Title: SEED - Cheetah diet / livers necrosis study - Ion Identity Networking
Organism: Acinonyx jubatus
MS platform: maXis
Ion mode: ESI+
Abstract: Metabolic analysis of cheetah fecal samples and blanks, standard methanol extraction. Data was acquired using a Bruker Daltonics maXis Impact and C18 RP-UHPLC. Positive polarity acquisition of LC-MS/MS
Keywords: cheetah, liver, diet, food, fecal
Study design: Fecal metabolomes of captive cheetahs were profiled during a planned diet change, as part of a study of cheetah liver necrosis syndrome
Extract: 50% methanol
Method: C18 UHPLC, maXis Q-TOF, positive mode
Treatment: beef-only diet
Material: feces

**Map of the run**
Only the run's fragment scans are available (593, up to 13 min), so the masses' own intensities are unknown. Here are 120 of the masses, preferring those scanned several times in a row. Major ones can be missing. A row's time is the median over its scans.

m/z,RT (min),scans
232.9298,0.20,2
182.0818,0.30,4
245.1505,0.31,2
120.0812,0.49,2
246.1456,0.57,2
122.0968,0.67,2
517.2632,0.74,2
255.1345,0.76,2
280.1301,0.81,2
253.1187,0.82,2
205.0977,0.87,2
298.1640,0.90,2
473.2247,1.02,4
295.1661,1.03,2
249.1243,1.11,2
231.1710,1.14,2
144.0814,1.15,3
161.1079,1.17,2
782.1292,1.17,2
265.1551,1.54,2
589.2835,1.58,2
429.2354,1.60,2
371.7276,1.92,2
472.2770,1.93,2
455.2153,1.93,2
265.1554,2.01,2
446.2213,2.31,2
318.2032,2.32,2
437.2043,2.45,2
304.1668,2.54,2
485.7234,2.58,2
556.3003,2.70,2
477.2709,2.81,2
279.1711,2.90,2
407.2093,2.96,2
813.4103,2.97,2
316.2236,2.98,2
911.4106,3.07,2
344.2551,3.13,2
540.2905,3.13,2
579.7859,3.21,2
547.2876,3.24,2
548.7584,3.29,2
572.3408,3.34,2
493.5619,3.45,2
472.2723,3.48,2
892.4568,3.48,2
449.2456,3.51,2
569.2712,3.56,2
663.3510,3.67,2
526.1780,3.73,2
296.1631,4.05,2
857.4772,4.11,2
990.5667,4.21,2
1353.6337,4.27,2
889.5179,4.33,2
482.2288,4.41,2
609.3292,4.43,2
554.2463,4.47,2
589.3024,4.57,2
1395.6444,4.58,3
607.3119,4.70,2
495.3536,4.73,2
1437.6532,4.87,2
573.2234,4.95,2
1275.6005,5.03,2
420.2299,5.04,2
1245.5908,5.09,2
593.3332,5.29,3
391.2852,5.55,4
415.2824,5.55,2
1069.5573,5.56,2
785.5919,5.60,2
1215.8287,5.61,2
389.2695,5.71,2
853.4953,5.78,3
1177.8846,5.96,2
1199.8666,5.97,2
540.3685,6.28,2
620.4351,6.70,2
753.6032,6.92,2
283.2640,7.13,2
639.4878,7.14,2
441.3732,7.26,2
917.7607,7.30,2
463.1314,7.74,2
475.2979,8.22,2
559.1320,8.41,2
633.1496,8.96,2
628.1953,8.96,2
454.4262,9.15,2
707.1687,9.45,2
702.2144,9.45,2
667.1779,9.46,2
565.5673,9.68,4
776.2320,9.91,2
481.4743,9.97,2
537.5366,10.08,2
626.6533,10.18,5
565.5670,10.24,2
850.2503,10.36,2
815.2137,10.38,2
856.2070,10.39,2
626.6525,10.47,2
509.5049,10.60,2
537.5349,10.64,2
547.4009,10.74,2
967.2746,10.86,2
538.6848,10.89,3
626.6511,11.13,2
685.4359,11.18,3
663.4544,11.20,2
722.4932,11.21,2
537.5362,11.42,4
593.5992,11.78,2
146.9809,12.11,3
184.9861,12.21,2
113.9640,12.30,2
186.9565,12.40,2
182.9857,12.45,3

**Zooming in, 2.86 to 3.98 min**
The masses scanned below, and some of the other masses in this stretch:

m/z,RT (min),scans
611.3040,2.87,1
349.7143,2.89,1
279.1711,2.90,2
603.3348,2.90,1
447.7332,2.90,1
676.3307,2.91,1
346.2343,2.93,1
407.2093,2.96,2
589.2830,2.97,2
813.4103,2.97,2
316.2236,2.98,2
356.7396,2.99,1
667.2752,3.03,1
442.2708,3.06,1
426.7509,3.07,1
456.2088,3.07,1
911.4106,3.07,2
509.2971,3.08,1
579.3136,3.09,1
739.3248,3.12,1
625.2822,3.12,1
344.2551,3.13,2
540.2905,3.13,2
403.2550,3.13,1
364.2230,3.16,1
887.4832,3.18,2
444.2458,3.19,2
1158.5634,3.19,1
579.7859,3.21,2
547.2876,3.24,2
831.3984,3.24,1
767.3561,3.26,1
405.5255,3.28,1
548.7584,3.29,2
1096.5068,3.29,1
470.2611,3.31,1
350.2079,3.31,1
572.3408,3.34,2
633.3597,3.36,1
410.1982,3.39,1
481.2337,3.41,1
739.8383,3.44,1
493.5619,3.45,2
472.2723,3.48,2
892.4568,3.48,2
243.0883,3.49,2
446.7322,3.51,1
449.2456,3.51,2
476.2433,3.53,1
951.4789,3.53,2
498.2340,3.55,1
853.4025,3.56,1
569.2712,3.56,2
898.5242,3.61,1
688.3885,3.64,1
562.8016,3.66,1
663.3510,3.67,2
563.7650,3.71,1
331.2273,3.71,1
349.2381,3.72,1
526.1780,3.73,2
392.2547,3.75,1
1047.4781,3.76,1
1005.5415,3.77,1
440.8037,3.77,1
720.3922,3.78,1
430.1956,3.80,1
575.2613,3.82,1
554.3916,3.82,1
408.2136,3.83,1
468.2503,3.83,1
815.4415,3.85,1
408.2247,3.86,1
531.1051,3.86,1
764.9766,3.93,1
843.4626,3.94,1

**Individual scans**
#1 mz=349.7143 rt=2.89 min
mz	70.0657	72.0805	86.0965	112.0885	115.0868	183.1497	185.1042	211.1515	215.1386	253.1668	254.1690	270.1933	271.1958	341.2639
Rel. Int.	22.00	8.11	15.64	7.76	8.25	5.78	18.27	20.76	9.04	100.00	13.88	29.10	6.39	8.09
By mass alone: 115.0868 C5H11N2O+, 86.0965 C5H12N+, 72.0805 C4H10N+, 70.0657 C4H8N+. Commonly read as 86.0965 (leucine or isoleucine immonium), 70.0657 (proline immonium), though other structures fit. No confident formula. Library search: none.

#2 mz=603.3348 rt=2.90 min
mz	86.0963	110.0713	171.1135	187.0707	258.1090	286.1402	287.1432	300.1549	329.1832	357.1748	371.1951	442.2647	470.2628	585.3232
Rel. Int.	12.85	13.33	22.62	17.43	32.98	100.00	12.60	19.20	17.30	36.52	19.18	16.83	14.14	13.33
Mass differences fit H2O to 585.3232. By mass alone: 171.1135 C8H15N2O2+, 110.0713 C5H8N3+, 86.0963 C5H12N+. Tentative formulas, best first: C26H47N6O10+, score 0.08. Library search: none.

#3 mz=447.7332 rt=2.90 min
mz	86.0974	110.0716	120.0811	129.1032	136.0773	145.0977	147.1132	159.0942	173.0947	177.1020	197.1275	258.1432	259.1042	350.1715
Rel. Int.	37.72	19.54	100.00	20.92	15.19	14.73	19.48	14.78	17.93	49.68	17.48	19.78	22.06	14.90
By mass alone: 147.1132 C6H15N2O2+, 145.0977 C6H13N2O2+, 129.1032 C6H13N2O+, 120.0811 C8H10N+, 110.0716 C5H8N3+, 86.0974 C5H12N+. Commonly read as 120.0811 (phenylalanine immonium), 110.0716 (histidine immonium), 86.0974 (leucine or isoleucine immonium), though other structures fit. No confident formula. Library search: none.

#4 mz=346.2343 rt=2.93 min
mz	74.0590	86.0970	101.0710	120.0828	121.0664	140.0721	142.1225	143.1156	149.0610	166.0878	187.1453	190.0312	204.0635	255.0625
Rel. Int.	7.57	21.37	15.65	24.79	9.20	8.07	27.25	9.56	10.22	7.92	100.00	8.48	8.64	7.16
By mass alone: 101.0710 C4H9N2O+, 86.0970 C5H12N+. Commonly read as 86.0970 (leucine or isoleucine immonium), though other structures fit. Tentative formulas, best first: C16H32N3O5+, score 0.10. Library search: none.

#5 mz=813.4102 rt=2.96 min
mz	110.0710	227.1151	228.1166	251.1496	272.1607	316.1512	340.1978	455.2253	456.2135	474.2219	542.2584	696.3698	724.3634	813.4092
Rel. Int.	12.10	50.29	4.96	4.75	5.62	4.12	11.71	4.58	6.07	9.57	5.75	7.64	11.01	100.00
Ion C34H57N10O13+, likely [M+H]+ of C34H56N10O13; structure open.
Peak formulas, by exact mass: 110.0710 C5H8N3+ | 227.1151 C9H15N4O3+ | 272.1607 C12H22N3O4+ | 696.3698 C30H50N9O10+ | 724.3634 C31H50N9O11+ loss of C3H7NO2 | 813.4092 C34H57N10O13+ precursor

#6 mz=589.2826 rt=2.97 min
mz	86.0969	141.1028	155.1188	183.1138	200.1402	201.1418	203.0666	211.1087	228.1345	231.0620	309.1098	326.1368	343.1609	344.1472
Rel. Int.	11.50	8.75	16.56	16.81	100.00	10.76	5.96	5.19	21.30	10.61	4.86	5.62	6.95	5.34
Ion C24H41N6O11+, likely [M+H]+ of C24H40N6O11; structure open.
Peak formulas, by exact mass: 86.0969 C5H12N+ | 141.1028 C7H13N2O+ | 155.1188 C8H15N2O+ | 183.1138 C9H15N2O2+ | 200.1402 C9H18N3O2+ | 203.0666 C7H11N2O5+ | 211.1087 C10H15N2O3+ | 228.1345 C10H18N3O3+ | 231.0620 C8H11N2O6+ | 326.1368 C14H20N3O6+ | 344.1472 C14H22N3O7+
Candidates for C24H40N6O11 [M+H]+, with the chance of each: CCC(C)C(NC(=O)C(N)CC(N)=O)C(=O)NC(CC(=O)O)C(=O)NC(CC(=O)O)C(=O)NC(CC(C)C)C(=O)O (in silico) 6% | CC(C)CC(NC(=O)C(CC(=O)O)NC(=O)C(CC(=O)O)NC(=O)C(CC(C)C)NC(=O)C(N)CC(N)=O)C(=O)O (in silico) 4% | none of these 90%

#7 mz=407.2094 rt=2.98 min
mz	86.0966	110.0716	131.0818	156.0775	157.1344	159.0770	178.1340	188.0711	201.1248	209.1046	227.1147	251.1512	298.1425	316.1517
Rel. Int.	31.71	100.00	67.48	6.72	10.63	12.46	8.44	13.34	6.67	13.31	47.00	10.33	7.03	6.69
By mass alone: 159.0770 C6H11N2O3+, 157.1344 C8H17N2O+, 131.0818 C5H11N2O2+, 110.0716 C5H8N3+, 86.0966 C5H12N+. Commonly read as 110.0716 (histidine immonium), 86.0966 (leucine or isoleucine immonium), though other structures fit. Tentative formulas, best first: C23H27N4O3+, score 0.09. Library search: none.

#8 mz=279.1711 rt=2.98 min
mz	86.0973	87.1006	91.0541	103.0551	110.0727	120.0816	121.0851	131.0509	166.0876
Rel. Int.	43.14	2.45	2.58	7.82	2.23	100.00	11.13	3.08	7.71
[M+H]+ of C15H22N2O3; a weak lead is H-Phe-Leu-OH, CC(C)CC(NC(=O)C(N)Cc1ccccc1)C(=O)O or something close to it. Class: Carboxylic acids and derivatives.
Peak formulas, by exact mass: 86.0973 C5H12N+ | 103.0551 C8H7+ | 120.0816 C8H10N+ | 166.0876 C9H12NO2+

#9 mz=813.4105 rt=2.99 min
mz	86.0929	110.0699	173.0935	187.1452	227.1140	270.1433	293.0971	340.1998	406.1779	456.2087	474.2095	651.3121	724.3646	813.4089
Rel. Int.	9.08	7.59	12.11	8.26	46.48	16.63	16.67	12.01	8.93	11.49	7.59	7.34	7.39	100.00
Ion C34H57N10O13+, likely [M+H]+ of C34H56N10O13; structure open. Class: Polypeptides. This scan alone may not settle the call.
Peak formulas, by exact mass: 173.0935 C7H13N2O3+ | 187.1452 C9H19N2O2+ | 724.3646 C31H50N9O11+ loss of C3H7NO2 | 813.4089 C34H57N10O13+ precursor

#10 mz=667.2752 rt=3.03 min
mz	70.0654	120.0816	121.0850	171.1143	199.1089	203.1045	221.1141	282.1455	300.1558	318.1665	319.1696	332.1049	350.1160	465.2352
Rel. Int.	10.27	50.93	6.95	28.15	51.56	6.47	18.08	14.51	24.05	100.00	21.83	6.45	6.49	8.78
By mass alone: 120.0816 C8H10N+, 70.0654 C4H8N+. Commonly read as 120.0816 (phenylalanine immonium), though other structures fit. No confident formula. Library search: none.

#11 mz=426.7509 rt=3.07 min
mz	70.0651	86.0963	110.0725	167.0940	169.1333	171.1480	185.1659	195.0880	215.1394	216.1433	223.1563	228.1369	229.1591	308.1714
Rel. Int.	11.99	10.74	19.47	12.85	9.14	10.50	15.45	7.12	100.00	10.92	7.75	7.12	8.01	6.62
By mass alone: 86.0963 C5H12N+, 70.0651 C4H8N+. No confident formula. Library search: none.

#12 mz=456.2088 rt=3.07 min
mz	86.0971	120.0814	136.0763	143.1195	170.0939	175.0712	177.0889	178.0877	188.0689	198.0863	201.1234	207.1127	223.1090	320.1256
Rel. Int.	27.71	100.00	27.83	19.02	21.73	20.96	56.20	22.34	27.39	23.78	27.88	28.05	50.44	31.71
By mass alone: 136.0763 C8H10NO+, 120.0814 C8H10N+, 86.0971 C5H12N+. Commonly read as 136.0763 (tyrosine immonium), 120.0814 (phenylalanine immonium), 86.0971 (leucine or isoleucine immonium), though other structures fit. No confident formula. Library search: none.

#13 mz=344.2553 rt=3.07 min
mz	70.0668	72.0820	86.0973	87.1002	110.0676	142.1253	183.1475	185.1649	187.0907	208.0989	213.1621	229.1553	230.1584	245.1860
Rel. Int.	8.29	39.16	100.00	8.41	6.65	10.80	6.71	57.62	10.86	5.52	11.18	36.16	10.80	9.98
The ion is C17H34N3O4+. This scan alone may not settle the call.
Peak formulas, by exact mass: 72.0820 C4H10N+ | 86.0973 C5H12N+ | 185.1649 C10H21N2O+ | 229.1553 C11H21N2O3+ | 245.1860 C12H25N2O3+ loss of C5H9NO
Candidates for C17H33N3O4 [M+H]+, with the chance of each: Leu-Ile-Val, CCC(C)C(NC(=O)C(N)CC(C)C)C(=O)NC(C(=O)O)C(C)C 7% | Ile-Ile-Val, CCC(C)C(N)C(=O)NC(C(=O)NC(C(=O)O)C(C)C)C(C)CC 6% | Leu-Val-Ile, CCC(C)C(NC(=O)C(NC(=O)C(N)CC(C)C)C(C)C)C(=O)O 6% | none of these 81%

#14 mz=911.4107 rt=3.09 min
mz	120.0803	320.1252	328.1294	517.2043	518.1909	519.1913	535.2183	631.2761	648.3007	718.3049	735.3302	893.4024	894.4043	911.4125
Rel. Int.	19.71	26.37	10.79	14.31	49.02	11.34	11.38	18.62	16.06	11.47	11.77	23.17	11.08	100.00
Tentative composition C38H59N10O16+.
Peak formulas, by exact mass: 120.0803 C8H10N+ | 893.4024 C38H57N10O15+ loss of H2O | 911.4125 C38H59N10O16+ precursor

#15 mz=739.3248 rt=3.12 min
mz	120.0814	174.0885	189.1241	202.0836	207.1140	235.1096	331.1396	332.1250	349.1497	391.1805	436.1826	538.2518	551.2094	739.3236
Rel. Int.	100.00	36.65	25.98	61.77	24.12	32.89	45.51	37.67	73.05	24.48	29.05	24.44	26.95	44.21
By mass alone: 120.0814 C8H10N+. Commonly read as 120.0814 (phenylalanine immonium), though other structures fit. Tentative formulas, best first: C30H51N4O17+, score 0.39; C42H47N2O10+, score 0.13. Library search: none.

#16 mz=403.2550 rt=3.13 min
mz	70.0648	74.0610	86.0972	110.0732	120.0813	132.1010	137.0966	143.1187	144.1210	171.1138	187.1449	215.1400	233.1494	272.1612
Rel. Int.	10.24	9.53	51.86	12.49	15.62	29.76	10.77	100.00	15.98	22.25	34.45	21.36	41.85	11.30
Ion C18H35N4O6+, likely [M+H]+ of C18H34N4O6; structure open.
Peak formulas, by exact mass: 70.0648 C4H8N+ | 74.0610 C3H8NO+ | 86.0972 C5H12N+ | 120.0813 C8H10N+ | 137.0966 C9H13O+ | 143.1187 C7H15N2O+ | 171.1138 C8H15N2O2+ | 187.1449 C9H19N2O2+ | 215.1400 C10H19N2O3+ | 233.1494 C10H21N2O4+ | 272.1612 C12H22N3O4+
Candidates for C18H34N4O6 [M+H]+, with the chance of each: CC(C)CC(NC(=O)C(NC(=O)C(CC(C)C)NC(=O)CN)C(C)O)C(=O)O (in silico) 7% | CCC(C)C(NC(=O)CN)C(=O)NC(C(=O)NC(CC(C)C)C(=O)O)C(C)O (in silico) 3% | CCC(C)C(NC(=O)C(NC(=O)C(CC(C)C)NC(=O)CN)C(C)O)C(=O)O (in silico) 3% | none of these 87%

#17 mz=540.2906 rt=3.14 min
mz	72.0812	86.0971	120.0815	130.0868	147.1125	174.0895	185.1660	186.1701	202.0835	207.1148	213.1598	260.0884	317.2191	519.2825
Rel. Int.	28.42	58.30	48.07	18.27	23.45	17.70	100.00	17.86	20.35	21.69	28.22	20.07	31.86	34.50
By mass alone: 147.1125 C6H15N2O2+, 130.0868 C6H12NO2+, 120.0815 C8H10N+, 86.0971 C5H12N+, 72.0812 C4H10N+. Commonly read as 120.0815 (phenylalanine immonium), though other structures fit. No confident formula. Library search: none.

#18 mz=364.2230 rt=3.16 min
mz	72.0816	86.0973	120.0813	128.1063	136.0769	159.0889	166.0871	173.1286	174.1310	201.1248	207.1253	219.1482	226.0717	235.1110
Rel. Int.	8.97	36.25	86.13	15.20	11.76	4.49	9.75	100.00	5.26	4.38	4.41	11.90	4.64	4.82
Ion C19H30N3O4+, likely [M+H]+ of C19H29N3O4; structure open.
Peak formulas, by exact mass: 72.0816 C4H10N+ | 86.0973 C5H12N+ | 120.0813 C8H10N+ | 136.0769 C8H10NO+ | 166.0871 C9H12NO2+ | 173.1286 C8H17N2O2+ | 201.1248 C9H17N2O3+
Candidates for C19H29N3O4 [M+H]+, with the chance of each: Val-Phe-Val, CC(C)C(N)C(=O)NC(Cc1ccccc1)C(=O)NC(C(=O)O)C(C)C 6% | Phe-Val-Val, CC(C)C(NC(=O)C(NC(=O)C(N)Cc1ccccc1)C(C)C)C(=O)O 5% | none of these 89%

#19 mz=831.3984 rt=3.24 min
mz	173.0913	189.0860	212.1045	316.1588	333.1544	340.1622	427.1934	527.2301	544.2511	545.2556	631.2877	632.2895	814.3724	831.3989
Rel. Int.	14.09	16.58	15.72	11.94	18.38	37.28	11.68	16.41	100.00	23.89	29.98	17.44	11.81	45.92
Mass differences fit NH3 to 814.3724. No confident formula. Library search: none.

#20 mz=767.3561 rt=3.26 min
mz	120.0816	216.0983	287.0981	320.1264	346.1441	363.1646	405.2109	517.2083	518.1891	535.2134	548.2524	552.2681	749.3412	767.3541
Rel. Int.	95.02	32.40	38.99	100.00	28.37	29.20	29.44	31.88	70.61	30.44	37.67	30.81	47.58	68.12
By mass alone: 120.0816 C8H10N+. Commonly read as 120.0816 (phenylalanine immonium), though other structures fit. No confident formula. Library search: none.

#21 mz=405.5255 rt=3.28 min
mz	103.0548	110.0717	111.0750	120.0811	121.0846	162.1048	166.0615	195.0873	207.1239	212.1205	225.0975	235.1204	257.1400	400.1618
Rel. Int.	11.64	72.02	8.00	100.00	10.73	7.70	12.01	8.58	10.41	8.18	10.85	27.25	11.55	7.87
By mass alone: 120.0811 C8H10N+, 103.0548 C8H7+. Commonly read as 120.0811 (phenylalanine immonium), though other structures fit. No confident formula. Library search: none.

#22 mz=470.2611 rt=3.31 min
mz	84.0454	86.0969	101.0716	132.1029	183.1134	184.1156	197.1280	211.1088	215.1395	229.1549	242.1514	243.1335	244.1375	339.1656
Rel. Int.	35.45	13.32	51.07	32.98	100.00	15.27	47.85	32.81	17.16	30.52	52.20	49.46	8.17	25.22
Ion C21H36N5O7+, likely [M+H]+ of C21H35N5O7; structure open.
Peak formulas, by exact mass: 84.0454 C4H6NO+ | 86.0969 C5H12N+ | 101.0716 C4H9N2O+ | 132.1029 C6H14NO2+ | 183.1134 C9H15N2O2+ | 197.1280 C8H15N5O+• | 211.1088 C10H15N2O3+ | 215.1395 C10H19N2O3+ | 229.1549 C11H21N2O3+ | 242.1514 C11H20N3O3+ | 339.1656 C15H23N4O5+
Candidates for C21H35N5O7 [M+H]+, with the chance of each: CC(C)CC(NC(=O)C(CCC(N)=O)NC(=O)C(NC(=O)C1CCC(=O)N1)C(C)C)C(=O)O (in silico) 8% | CCC(C)C(NC(=O)C(CCC(N)=O)NC(=O)C(NC(=O)C1CCC(=O)N1)C(C)C)C(=O)O (in silico) 7% | none of these 85%

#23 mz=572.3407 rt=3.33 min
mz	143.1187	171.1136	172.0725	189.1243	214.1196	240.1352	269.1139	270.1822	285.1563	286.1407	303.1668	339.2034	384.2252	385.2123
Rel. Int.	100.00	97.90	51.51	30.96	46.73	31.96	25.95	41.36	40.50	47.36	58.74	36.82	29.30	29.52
Ion C25H46N7O8+, likely [M+H]+ of C25H45N7O8; structure open.
Peak formulas, by exact mass: 143.1187 C7H15N2O+ | 171.1136 C8H15N2O2+ | 172.0725 C6H10N3O3+ | 189.1243 C8H17N2O3+ | 214.1196 C9H16N3O3+ | 240.1352 C11H18N3O3+ | 269.1139 C12H17N2O5+ | 270.1822 C13H24N3O3+ | 303.1668 C12H23N4O5+ | 384.2252 C17H30N5O5+ | 385.2123 C22H29N2O4+

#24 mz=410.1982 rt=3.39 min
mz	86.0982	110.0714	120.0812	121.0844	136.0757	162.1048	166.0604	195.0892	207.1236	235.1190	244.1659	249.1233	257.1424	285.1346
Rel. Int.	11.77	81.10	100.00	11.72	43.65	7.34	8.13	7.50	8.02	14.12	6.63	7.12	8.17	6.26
By mass alone: 120.0812 C8H10N+, 110.0714 C5H8N3+. Commonly read as 120.0812 (phenylalanine immonium), 110.0714 (histidine immonium), though other structures fit. No confident formula. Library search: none.

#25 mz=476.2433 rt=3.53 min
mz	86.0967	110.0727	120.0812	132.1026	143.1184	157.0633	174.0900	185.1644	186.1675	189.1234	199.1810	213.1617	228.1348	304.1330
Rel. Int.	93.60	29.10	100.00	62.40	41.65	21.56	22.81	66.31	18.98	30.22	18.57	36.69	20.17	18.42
By mass alone: 143.1184 C7H15N2O+, 132.1026 C6H14NO2+, 120.0812 C8H10N+, 86.0967 C5H12N+. Commonly read as 120.0812 (phenylalanine immonium), though other structures fit. No confident formula. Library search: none.

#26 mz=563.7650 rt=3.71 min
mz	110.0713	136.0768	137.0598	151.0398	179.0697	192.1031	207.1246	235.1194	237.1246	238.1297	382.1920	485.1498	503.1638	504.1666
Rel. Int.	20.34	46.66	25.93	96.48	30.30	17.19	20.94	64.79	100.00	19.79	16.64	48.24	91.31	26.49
By mass alone: 136.0768 C8H10NO+, 110.0713 C5H8N3+. Commonly read as 136.0768 (tyrosine immonium), 110.0713 (histidine immonium), though other structures fit. No confident formula. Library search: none.

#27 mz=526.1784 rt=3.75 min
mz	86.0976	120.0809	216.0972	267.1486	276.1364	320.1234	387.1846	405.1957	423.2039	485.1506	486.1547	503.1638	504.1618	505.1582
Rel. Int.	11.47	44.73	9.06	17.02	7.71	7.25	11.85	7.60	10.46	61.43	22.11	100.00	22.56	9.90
By mass alone: 120.0809 C8H10N+. Commonly read as 120.0809 (phenylalanine immonium), though other structures fit. No confident formula. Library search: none.

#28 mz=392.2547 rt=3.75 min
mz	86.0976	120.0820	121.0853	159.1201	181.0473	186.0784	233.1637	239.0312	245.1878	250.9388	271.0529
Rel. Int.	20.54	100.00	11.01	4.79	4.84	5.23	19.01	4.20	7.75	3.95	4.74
[M+H]+ of C21H33N3O4; a weak lead is Phe-Leu-Ile, CCC(C)C(NC(=O)C(CC(C)C)NC(=O)C(N)Cc1ccccc1)C(=O)O or something close to it.
Peak formulas, by exact mass: 86.0976 C5H12N+ | 120.0820 C8H10N+ | 245.1878 C12H25N2O3+

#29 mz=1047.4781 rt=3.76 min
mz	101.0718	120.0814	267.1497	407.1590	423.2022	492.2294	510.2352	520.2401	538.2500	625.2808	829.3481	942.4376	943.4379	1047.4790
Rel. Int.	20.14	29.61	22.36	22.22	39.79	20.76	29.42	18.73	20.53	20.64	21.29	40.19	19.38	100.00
By mass alone: 120.0814 C8H10N+, 101.0718 C4H9N2O+. Commonly read as 120.0814 (phenylalanine immonium), though other structures fit. No confident formula. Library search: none.

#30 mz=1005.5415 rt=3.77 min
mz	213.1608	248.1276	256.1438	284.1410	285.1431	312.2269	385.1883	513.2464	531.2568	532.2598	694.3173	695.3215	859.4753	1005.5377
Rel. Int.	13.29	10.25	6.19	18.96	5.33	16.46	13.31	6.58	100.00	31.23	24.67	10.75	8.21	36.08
Tentative composition C50H73N10O12+.

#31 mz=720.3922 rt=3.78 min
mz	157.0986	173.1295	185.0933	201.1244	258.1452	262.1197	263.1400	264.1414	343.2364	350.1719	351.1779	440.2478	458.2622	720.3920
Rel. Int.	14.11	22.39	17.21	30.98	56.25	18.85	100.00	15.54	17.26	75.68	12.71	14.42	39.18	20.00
Ion C34H54N7O10+, likely [M+H]+ of C34H53N7O10; structure open. Class: Polypeptides.
Peak formulas, by exact mass: 157.0986 C7H13N2O2+ | 173.1295 C8H17N2O2+ | 185.0933 C8H13N2O3+ | 201.1244 C9H17N2O3+ | 258.1452 C11H20N3O4+ | 262.1197 C13H16N3O3+ | 263.1400 C14H19N2O3+ | 440.2478 C15H34N7O8+ | 458.2622 C20H36N5O7+ | 720.3920 C34H54N7O10+ precursor

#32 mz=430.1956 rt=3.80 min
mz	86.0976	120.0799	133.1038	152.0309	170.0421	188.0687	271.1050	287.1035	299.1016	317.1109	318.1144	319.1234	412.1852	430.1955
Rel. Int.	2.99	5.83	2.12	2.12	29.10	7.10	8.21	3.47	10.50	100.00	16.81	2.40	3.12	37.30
Ion C20H29N3NaO6+, likely [M+Na]+ of C20H29N3O6; structure open. Class: Polypeptides.
Peak formulas, by exact mass: 188.0687 C9H11NNaO2+ | 271.1050 C13H16N2NaO3+ | 299.1016 C14H16N2NaO4+ | 317.1109 C14H18N2NaO5+

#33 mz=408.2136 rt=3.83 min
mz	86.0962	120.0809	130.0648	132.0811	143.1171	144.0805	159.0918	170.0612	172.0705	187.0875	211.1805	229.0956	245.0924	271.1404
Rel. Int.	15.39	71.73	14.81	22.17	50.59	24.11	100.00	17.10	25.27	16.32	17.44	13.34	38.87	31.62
Comes out with scan 32, and together they fit one molecule, C20H29N3O6, as [M+Na]+ there and [M+H]+ here. The ion is then C20H30N3O6+.
Peak formulas, by exact mass: 86.0962 C5H12N+ | 120.0809 C8H10N+ | 130.0648 C9H8N+ | 132.0811 C9H10N+ | 144.0805 C10H10N+ | 159.0918 C10H11N2+ | 170.0612 C11H8NO+ | 187.0875 C11H11N2O+ | 211.1805 C12H23N2O+ | 229.0956 C10H15NO5+• | 245.0924 C13H13N2O3+

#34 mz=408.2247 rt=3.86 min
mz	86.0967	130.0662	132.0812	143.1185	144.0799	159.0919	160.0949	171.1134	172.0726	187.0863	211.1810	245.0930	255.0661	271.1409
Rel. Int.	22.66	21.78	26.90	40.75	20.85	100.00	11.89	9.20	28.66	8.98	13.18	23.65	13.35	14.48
By mass alone: 159.0919 C10H11N2+, 143.1185 C7H15N2O+, 132.0812 C9H10N+, 130.0662 C9H8N+, 86.0967 C5H12N+. Commonly read as 159.0919 (tryptophan immonium), 130.0662 (indole methylene), 86.0967 (leucine or isoleucine immonium), though other structures fit. Tentative formulas, best first: C19H30N5O5+, score 0.09. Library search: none.

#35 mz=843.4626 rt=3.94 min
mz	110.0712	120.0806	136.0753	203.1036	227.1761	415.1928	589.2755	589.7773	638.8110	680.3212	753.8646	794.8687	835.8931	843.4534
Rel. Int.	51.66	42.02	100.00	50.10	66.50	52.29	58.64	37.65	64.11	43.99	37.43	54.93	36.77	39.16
By mass alone: 120.0806 C8H10N+, 110.0712 C5H8N3+. Commonly read as 120.0806 (phenylalanine immonium), 110.0712 (histidine immonium), though other structures fit. No confident formula. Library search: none.

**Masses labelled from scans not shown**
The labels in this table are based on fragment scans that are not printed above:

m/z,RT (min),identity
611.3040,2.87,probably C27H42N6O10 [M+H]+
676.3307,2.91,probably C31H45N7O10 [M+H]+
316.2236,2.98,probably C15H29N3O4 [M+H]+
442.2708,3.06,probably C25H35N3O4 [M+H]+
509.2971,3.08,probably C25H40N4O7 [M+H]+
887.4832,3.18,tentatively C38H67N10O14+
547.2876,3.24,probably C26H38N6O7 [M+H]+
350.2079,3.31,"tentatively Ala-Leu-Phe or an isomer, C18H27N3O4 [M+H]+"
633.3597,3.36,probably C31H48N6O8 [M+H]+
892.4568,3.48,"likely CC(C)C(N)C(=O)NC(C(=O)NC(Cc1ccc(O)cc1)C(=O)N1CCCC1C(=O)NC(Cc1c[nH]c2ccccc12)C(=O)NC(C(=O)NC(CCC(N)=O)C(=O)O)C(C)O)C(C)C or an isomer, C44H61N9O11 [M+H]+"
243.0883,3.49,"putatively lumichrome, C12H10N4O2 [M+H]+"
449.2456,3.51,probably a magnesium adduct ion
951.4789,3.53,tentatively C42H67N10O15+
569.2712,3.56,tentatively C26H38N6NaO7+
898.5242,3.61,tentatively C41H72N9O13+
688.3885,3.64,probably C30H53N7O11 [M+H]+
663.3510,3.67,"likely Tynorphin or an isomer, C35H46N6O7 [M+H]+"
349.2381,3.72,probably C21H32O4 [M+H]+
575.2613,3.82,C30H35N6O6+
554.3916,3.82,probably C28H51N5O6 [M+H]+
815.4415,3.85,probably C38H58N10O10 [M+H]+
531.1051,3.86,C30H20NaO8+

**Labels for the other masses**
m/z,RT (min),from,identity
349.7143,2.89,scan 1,unassigned
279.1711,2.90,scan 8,"tentatively H-Phe-Leu-OH or an isomer, C15H22N2O3 [M+H]+"
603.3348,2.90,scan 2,unassigned
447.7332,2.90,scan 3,unassigned
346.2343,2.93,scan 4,unassigned
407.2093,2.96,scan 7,unassigned
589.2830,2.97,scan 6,probably C24H40N6O11 [M+H]+
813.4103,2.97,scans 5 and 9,probably C34H56N10O13 [M+H]+
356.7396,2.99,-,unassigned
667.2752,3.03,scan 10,unassigned
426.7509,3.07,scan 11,unassigned
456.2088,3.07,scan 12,unassigned
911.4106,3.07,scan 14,tentatively C38H59N10O16+
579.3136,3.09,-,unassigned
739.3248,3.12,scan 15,unassigned
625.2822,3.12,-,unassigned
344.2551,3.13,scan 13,probably C17H34N3O4+
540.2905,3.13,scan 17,unassigned
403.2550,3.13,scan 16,probably C18H34N4O6 [M+H]+
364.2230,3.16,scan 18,probably C19H29N3O4 [M+H]+
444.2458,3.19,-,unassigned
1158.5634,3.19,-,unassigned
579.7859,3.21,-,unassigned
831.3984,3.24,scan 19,unassigned
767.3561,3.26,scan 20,unassigned
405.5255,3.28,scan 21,unassigned
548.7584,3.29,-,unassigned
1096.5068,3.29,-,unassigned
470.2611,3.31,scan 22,probably C21H35N5O7 [M+H]+
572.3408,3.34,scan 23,probably C25H45N7O8 [M+H]+
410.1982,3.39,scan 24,unassigned
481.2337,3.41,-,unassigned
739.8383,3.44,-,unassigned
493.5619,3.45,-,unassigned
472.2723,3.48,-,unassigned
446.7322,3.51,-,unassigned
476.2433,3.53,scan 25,unassigned
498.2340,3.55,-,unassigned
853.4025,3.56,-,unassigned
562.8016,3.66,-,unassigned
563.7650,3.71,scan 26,unassigned
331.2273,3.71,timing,probably [M+H-H2O]+ of the molecule that gives 349.2381 (C21H32O4)
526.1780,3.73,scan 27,unassigned
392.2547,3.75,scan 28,"tentatively Phe-Leu-Ile or an isomer, C21H33N3O4 [M+H]+"
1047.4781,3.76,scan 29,unassigned
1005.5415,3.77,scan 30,tentatively C50H73N10O12+
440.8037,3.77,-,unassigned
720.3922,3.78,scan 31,probably C34H53N7O10 [M+H]+
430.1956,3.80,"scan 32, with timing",probably [M+Na]+ of the molecule that gives 408.2136 (C20H29N3O6)
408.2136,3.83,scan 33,probably C20H29N3O6 [M+H]+
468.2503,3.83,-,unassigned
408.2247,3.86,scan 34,unassigned
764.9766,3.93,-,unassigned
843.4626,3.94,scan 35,unassigned

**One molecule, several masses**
- At 3.72 min, 2 masses probably come from one molecule, C21H32O4: 349.2381 [M+H]+ and 331.2273 [M+H-H2O]+.
- At 3.83 min, 2 masses probably come from one molecule, C20H29N3O6: 408.2136 [M+H]+ and 430.1956 [M+Na]+.